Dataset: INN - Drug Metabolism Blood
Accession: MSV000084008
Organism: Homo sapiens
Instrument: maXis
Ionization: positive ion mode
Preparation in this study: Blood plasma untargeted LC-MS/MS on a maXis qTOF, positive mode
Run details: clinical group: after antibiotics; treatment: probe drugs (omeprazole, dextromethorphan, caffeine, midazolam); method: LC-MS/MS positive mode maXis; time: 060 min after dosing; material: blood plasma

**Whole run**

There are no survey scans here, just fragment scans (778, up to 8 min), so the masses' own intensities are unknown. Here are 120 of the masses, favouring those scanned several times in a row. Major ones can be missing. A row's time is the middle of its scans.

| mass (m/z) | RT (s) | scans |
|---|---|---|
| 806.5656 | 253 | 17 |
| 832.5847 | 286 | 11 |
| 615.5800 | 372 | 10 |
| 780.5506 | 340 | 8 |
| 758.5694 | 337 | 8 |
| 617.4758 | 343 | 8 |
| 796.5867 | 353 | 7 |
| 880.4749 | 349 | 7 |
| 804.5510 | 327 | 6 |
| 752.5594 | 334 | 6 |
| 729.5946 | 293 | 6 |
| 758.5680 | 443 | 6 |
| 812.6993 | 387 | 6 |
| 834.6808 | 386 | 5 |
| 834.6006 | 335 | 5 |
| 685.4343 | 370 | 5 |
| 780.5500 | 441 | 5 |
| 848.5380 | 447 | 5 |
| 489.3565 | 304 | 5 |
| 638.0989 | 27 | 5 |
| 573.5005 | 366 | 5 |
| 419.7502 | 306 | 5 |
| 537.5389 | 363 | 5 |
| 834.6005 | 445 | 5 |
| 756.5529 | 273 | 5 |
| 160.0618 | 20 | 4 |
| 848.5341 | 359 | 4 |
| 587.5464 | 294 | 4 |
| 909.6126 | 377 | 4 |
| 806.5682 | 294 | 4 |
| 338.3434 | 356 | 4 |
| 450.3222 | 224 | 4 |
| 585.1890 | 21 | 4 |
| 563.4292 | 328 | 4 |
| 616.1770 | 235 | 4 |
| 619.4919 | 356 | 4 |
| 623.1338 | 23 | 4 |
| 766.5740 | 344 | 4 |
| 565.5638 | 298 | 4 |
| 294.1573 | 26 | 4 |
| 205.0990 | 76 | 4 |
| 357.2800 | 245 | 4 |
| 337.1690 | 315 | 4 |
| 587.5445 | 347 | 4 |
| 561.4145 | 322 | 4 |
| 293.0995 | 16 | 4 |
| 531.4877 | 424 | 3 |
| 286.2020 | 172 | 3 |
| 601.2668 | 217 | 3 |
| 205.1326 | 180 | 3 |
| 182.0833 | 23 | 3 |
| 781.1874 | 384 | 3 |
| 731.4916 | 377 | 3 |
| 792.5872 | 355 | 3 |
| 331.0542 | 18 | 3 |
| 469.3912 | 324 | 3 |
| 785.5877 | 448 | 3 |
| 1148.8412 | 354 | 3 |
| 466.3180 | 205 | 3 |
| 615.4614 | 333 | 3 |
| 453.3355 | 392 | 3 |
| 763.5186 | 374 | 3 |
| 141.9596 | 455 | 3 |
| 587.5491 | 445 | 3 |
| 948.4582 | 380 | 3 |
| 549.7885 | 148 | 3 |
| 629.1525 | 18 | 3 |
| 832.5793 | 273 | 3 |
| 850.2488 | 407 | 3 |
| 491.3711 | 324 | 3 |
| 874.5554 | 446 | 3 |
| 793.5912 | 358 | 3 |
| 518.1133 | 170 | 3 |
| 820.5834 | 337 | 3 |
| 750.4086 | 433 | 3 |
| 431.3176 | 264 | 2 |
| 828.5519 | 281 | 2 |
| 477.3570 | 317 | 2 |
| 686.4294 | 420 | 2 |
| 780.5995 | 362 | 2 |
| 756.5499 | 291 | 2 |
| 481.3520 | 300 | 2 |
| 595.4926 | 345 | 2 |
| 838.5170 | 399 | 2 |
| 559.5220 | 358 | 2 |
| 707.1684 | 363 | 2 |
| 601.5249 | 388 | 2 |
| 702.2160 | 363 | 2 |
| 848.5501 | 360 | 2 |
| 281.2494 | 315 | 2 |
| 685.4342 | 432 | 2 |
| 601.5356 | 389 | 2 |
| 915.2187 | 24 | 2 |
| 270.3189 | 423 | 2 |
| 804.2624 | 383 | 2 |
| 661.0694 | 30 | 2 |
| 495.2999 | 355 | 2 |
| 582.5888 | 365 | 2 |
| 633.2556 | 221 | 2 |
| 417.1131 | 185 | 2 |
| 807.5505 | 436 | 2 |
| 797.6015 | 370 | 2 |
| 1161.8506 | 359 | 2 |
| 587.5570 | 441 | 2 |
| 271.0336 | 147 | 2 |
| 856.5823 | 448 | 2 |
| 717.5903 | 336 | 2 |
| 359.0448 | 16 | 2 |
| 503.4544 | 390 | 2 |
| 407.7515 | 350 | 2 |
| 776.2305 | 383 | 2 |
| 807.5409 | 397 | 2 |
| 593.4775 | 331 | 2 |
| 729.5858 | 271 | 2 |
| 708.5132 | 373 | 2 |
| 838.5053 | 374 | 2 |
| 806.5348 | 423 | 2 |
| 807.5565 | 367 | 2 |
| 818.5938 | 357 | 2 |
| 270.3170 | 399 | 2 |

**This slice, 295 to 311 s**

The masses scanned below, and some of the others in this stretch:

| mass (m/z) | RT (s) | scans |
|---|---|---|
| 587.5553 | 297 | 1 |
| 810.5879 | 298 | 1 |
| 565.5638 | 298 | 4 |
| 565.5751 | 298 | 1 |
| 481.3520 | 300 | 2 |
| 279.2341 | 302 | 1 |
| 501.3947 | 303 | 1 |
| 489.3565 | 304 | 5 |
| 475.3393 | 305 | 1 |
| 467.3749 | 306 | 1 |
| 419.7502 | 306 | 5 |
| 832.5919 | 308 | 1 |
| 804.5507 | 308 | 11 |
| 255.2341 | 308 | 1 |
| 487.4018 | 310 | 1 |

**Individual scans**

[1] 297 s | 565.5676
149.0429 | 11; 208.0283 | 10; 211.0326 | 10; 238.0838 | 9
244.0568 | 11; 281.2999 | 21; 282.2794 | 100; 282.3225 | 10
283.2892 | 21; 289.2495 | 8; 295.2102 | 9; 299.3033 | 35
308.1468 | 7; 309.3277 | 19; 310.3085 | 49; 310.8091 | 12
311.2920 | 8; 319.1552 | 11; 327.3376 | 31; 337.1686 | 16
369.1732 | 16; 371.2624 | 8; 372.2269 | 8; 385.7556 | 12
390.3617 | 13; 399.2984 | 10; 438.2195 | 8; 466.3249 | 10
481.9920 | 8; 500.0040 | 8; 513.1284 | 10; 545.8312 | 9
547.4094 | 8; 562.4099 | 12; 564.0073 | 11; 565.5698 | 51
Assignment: Ion formula probably C36H73N2O2+.
Peak assignments: 282.2794: C18H36NO+; 289.2495: C20H33O+; 299.3033: C18H39N2O+; 309.3277: C20H41N2+; 310.3085: C20H40NO+; 311.2920: C20H39O2+; 327.3376: C20H43N2O+; 565.5698: C36H73N2O2+ precursor
Ranked candidates for C36H72N2O2 [M+H]+: N-[2-(hexadecanoylamino)ethyl]octadecanamide, CCCCCCCCCCCCCCCCCC(=O)NCCNC(=O)CCCCCCCCCCCCCCC, p=0.33; N-[4-(hexadecanoylamino)butyl]hexadecanamide, CCCCCCCCCCCCCCCC(=O)NCCCCNC(=O)CCCCCCCCCCCCCCC, p=0.09; not listed, p=0.58

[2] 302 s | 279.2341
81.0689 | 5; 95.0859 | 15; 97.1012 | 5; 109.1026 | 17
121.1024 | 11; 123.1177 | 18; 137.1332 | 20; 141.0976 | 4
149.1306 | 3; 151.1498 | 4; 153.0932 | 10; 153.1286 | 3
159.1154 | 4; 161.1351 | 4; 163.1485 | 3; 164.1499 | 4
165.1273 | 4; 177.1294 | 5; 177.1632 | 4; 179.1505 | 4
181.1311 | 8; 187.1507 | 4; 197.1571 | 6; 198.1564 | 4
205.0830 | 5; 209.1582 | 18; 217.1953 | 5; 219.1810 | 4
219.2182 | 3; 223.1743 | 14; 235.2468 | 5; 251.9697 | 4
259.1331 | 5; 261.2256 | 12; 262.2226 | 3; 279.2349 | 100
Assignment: Ion formula probably C18H31O2+.

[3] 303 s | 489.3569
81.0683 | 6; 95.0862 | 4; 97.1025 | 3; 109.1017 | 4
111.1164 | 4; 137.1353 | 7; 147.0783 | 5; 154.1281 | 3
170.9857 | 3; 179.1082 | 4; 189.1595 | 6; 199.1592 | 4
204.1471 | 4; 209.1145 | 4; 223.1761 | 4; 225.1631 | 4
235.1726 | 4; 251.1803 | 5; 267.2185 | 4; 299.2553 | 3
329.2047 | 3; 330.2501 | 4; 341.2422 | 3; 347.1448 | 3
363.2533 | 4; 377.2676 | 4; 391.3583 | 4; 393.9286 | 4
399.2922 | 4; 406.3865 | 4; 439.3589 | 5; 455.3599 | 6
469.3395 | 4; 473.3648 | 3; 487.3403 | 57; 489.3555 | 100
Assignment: Composition C30H49O5+; not identified further. This scan alone may not settle the call.

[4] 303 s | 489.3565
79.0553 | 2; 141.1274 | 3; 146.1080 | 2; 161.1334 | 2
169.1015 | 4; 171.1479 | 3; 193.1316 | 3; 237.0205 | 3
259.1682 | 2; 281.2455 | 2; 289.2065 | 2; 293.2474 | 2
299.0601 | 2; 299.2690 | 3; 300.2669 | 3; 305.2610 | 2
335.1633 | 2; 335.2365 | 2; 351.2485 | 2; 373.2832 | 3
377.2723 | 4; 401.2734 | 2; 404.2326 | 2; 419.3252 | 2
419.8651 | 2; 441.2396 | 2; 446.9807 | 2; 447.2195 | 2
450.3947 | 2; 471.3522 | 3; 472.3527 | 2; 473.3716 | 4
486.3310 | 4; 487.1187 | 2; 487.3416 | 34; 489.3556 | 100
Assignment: Composition C30H49O5+; not identified further. This scan alone may not settle the call.

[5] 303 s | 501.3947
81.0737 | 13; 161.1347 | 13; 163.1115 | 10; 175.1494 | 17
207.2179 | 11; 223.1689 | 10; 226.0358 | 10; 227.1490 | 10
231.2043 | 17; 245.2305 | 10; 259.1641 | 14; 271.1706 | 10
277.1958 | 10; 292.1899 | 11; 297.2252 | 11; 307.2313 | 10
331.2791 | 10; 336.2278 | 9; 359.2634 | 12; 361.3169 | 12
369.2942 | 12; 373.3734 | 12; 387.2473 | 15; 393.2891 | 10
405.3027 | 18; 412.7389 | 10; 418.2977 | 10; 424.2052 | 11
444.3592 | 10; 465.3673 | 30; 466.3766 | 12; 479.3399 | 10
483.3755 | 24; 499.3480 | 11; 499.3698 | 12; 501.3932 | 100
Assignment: Ion formula probably C32H53O4+. This scan alone may not settle the call. Some main peaks are unassigned, so the spectrum may be mixed.

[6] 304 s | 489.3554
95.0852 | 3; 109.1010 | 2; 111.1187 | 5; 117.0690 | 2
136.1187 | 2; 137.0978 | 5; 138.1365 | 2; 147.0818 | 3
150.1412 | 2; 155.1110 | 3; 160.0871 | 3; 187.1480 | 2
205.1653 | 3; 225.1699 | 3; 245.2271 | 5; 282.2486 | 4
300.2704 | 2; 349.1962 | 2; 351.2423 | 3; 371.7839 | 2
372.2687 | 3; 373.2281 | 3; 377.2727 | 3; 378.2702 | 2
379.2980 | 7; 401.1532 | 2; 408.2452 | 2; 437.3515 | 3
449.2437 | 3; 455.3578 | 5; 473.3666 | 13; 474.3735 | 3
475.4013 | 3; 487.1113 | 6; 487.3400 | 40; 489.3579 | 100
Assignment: Composition C30H49O5+; not identified further. This scan alone may not settle the call.

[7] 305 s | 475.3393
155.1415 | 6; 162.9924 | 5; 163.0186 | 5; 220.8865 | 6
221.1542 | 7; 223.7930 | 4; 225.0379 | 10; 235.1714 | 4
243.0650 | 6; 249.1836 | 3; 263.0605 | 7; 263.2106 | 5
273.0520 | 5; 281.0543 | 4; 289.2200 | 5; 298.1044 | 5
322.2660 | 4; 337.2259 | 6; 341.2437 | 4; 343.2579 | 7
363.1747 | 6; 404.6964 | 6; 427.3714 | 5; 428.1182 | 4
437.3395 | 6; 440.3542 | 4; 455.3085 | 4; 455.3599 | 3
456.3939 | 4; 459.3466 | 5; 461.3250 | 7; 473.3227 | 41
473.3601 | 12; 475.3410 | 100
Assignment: Ion formula probably C29H47O5+. This scan alone may not settle the call.

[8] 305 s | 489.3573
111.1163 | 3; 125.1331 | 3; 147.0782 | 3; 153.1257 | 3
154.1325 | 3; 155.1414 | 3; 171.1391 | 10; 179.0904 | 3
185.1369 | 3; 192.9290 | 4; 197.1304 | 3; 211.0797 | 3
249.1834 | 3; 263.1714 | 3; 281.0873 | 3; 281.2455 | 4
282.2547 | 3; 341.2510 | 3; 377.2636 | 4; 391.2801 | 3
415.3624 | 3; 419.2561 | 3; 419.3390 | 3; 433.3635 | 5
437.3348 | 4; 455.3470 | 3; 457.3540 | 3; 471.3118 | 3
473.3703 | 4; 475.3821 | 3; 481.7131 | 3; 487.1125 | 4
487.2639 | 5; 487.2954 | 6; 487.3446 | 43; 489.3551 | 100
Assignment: Composition C30H49O5+; not identified further. This scan alone may not settle the call.

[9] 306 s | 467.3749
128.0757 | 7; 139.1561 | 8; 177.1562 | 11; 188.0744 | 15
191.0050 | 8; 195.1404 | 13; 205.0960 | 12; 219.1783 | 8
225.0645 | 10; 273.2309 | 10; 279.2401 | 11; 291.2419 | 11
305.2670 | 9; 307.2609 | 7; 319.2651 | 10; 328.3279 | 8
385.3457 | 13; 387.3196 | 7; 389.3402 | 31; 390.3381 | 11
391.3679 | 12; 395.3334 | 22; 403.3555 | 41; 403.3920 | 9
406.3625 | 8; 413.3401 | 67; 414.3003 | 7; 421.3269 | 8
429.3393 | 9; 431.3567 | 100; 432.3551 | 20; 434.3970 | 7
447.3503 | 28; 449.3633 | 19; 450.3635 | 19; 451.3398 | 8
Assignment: Ion formula probably C28H51O5+.
Peak assignments: 305.2670: C17H37O4+; 307.2609: C20H35O2+; 319.2651: C21H35O2+; 385.3457: C27H45O+; 389.3402: C26H45O2+ loss of C2H6O3; 395.3334: C28H43O+; 403.3555: C27H47O2+ loss of CH2O2 + H2O; 413.3401: C28H45O2+ loss of 3 H2O; 421.3269: C26H45O4+ loss of C2H6O; 431.3567: C28H47O3+ loss of 2 H2O; 449.3633: C28H49O4+ loss of H2O; 451.3398: C27H47O5+ loss of CH4

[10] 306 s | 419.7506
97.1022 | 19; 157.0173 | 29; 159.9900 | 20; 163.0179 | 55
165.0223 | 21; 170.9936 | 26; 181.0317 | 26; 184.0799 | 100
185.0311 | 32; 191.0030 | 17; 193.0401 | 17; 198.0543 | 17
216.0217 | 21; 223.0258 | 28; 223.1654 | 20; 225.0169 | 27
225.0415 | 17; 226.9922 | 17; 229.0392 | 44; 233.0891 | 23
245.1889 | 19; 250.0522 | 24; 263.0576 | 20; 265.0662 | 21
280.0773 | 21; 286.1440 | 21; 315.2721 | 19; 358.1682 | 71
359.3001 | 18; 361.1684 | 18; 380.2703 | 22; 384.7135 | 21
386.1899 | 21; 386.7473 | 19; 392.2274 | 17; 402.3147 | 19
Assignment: Neutral losses: H2O + NH3 to 384.7135. Small ions: 97.1022 C7H13+. No formula scored well. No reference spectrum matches.

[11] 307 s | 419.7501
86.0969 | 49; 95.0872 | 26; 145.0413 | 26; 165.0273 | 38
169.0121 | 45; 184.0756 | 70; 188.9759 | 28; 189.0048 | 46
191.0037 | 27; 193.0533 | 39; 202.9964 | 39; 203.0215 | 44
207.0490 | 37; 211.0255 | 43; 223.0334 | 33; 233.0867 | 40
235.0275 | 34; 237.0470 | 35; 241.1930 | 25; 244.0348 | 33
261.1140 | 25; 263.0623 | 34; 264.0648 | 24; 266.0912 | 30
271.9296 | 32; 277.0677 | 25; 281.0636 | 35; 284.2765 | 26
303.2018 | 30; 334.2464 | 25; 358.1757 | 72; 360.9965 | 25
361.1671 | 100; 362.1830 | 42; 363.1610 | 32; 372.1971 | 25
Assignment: Small ions: 95.0872 C7H11+, 86.0969 C5H12N+. No formula scored well. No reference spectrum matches.

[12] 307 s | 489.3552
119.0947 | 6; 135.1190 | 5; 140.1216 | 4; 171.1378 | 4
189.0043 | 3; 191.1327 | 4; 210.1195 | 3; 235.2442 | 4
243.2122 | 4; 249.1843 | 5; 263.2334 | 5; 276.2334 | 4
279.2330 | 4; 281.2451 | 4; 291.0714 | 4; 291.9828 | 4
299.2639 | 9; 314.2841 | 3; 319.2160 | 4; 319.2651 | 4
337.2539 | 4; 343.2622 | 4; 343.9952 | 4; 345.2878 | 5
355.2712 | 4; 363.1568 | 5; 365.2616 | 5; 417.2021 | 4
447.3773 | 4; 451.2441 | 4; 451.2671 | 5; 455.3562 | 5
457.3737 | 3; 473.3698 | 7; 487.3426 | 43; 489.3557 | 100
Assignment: Composition C30H49O5+; not identified further. This scan alone may not settle the call.

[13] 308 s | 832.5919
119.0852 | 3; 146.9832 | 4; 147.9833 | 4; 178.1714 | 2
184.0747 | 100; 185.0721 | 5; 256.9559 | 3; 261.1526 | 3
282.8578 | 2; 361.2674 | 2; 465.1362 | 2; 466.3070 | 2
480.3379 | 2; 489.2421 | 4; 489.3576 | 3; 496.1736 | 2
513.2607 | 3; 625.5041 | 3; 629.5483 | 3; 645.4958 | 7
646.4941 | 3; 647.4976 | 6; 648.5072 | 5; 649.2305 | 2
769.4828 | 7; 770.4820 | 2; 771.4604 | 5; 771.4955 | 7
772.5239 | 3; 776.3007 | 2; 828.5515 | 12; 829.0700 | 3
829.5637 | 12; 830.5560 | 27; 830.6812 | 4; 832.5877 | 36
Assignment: Probably PC 40:7, C48H82NO8P, as [M+H]+. This scan alone may not settle the call.

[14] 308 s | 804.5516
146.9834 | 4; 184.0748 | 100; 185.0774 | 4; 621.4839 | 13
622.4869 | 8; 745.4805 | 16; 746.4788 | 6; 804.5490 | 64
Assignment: Composition C44H80NNaO8P+; not identified further.
Peak assignments: 745.4805: C41H71NaO8P+ loss of C3H9N; 746.4788: C40H70NNaO8P+ loss of C4H10; 804.5490: C44H80NNaO8P+ precursor

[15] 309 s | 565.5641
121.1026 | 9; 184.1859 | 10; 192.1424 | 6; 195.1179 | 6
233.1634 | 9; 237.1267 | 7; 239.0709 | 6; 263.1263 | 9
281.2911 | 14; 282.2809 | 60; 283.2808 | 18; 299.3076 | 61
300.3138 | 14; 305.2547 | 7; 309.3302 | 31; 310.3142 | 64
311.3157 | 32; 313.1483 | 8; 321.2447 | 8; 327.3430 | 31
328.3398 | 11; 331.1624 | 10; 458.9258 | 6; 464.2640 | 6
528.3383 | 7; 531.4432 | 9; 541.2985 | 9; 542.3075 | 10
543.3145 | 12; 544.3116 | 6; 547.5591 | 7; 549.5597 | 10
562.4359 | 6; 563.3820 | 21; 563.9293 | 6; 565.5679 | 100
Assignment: Ion formula probably C36H73N2O2+.

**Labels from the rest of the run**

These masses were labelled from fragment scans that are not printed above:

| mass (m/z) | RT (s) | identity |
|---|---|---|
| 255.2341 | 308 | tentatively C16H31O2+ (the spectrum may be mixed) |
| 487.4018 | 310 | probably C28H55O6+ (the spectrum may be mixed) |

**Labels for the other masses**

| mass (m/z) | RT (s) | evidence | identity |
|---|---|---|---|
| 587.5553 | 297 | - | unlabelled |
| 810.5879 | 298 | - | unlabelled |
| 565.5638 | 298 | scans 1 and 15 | tentatively C36H73N2O2+ |
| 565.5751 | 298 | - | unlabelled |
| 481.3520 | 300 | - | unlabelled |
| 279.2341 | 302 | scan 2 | tentatively C18H31O2+ |
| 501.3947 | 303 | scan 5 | tentatively C32H53O4+ (the spectrum may be mixed) |
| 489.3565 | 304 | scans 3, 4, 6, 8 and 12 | probably C30H49O5+ |
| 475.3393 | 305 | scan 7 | tentatively C29H47O5+ |
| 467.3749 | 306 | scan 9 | tentatively C28H51O5+ |
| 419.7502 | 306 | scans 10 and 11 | unlabelled |
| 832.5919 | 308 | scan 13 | likely PC 40:7, C48H82NO8P [M+H]+ |
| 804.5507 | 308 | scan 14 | C44H80NNaO8P+ |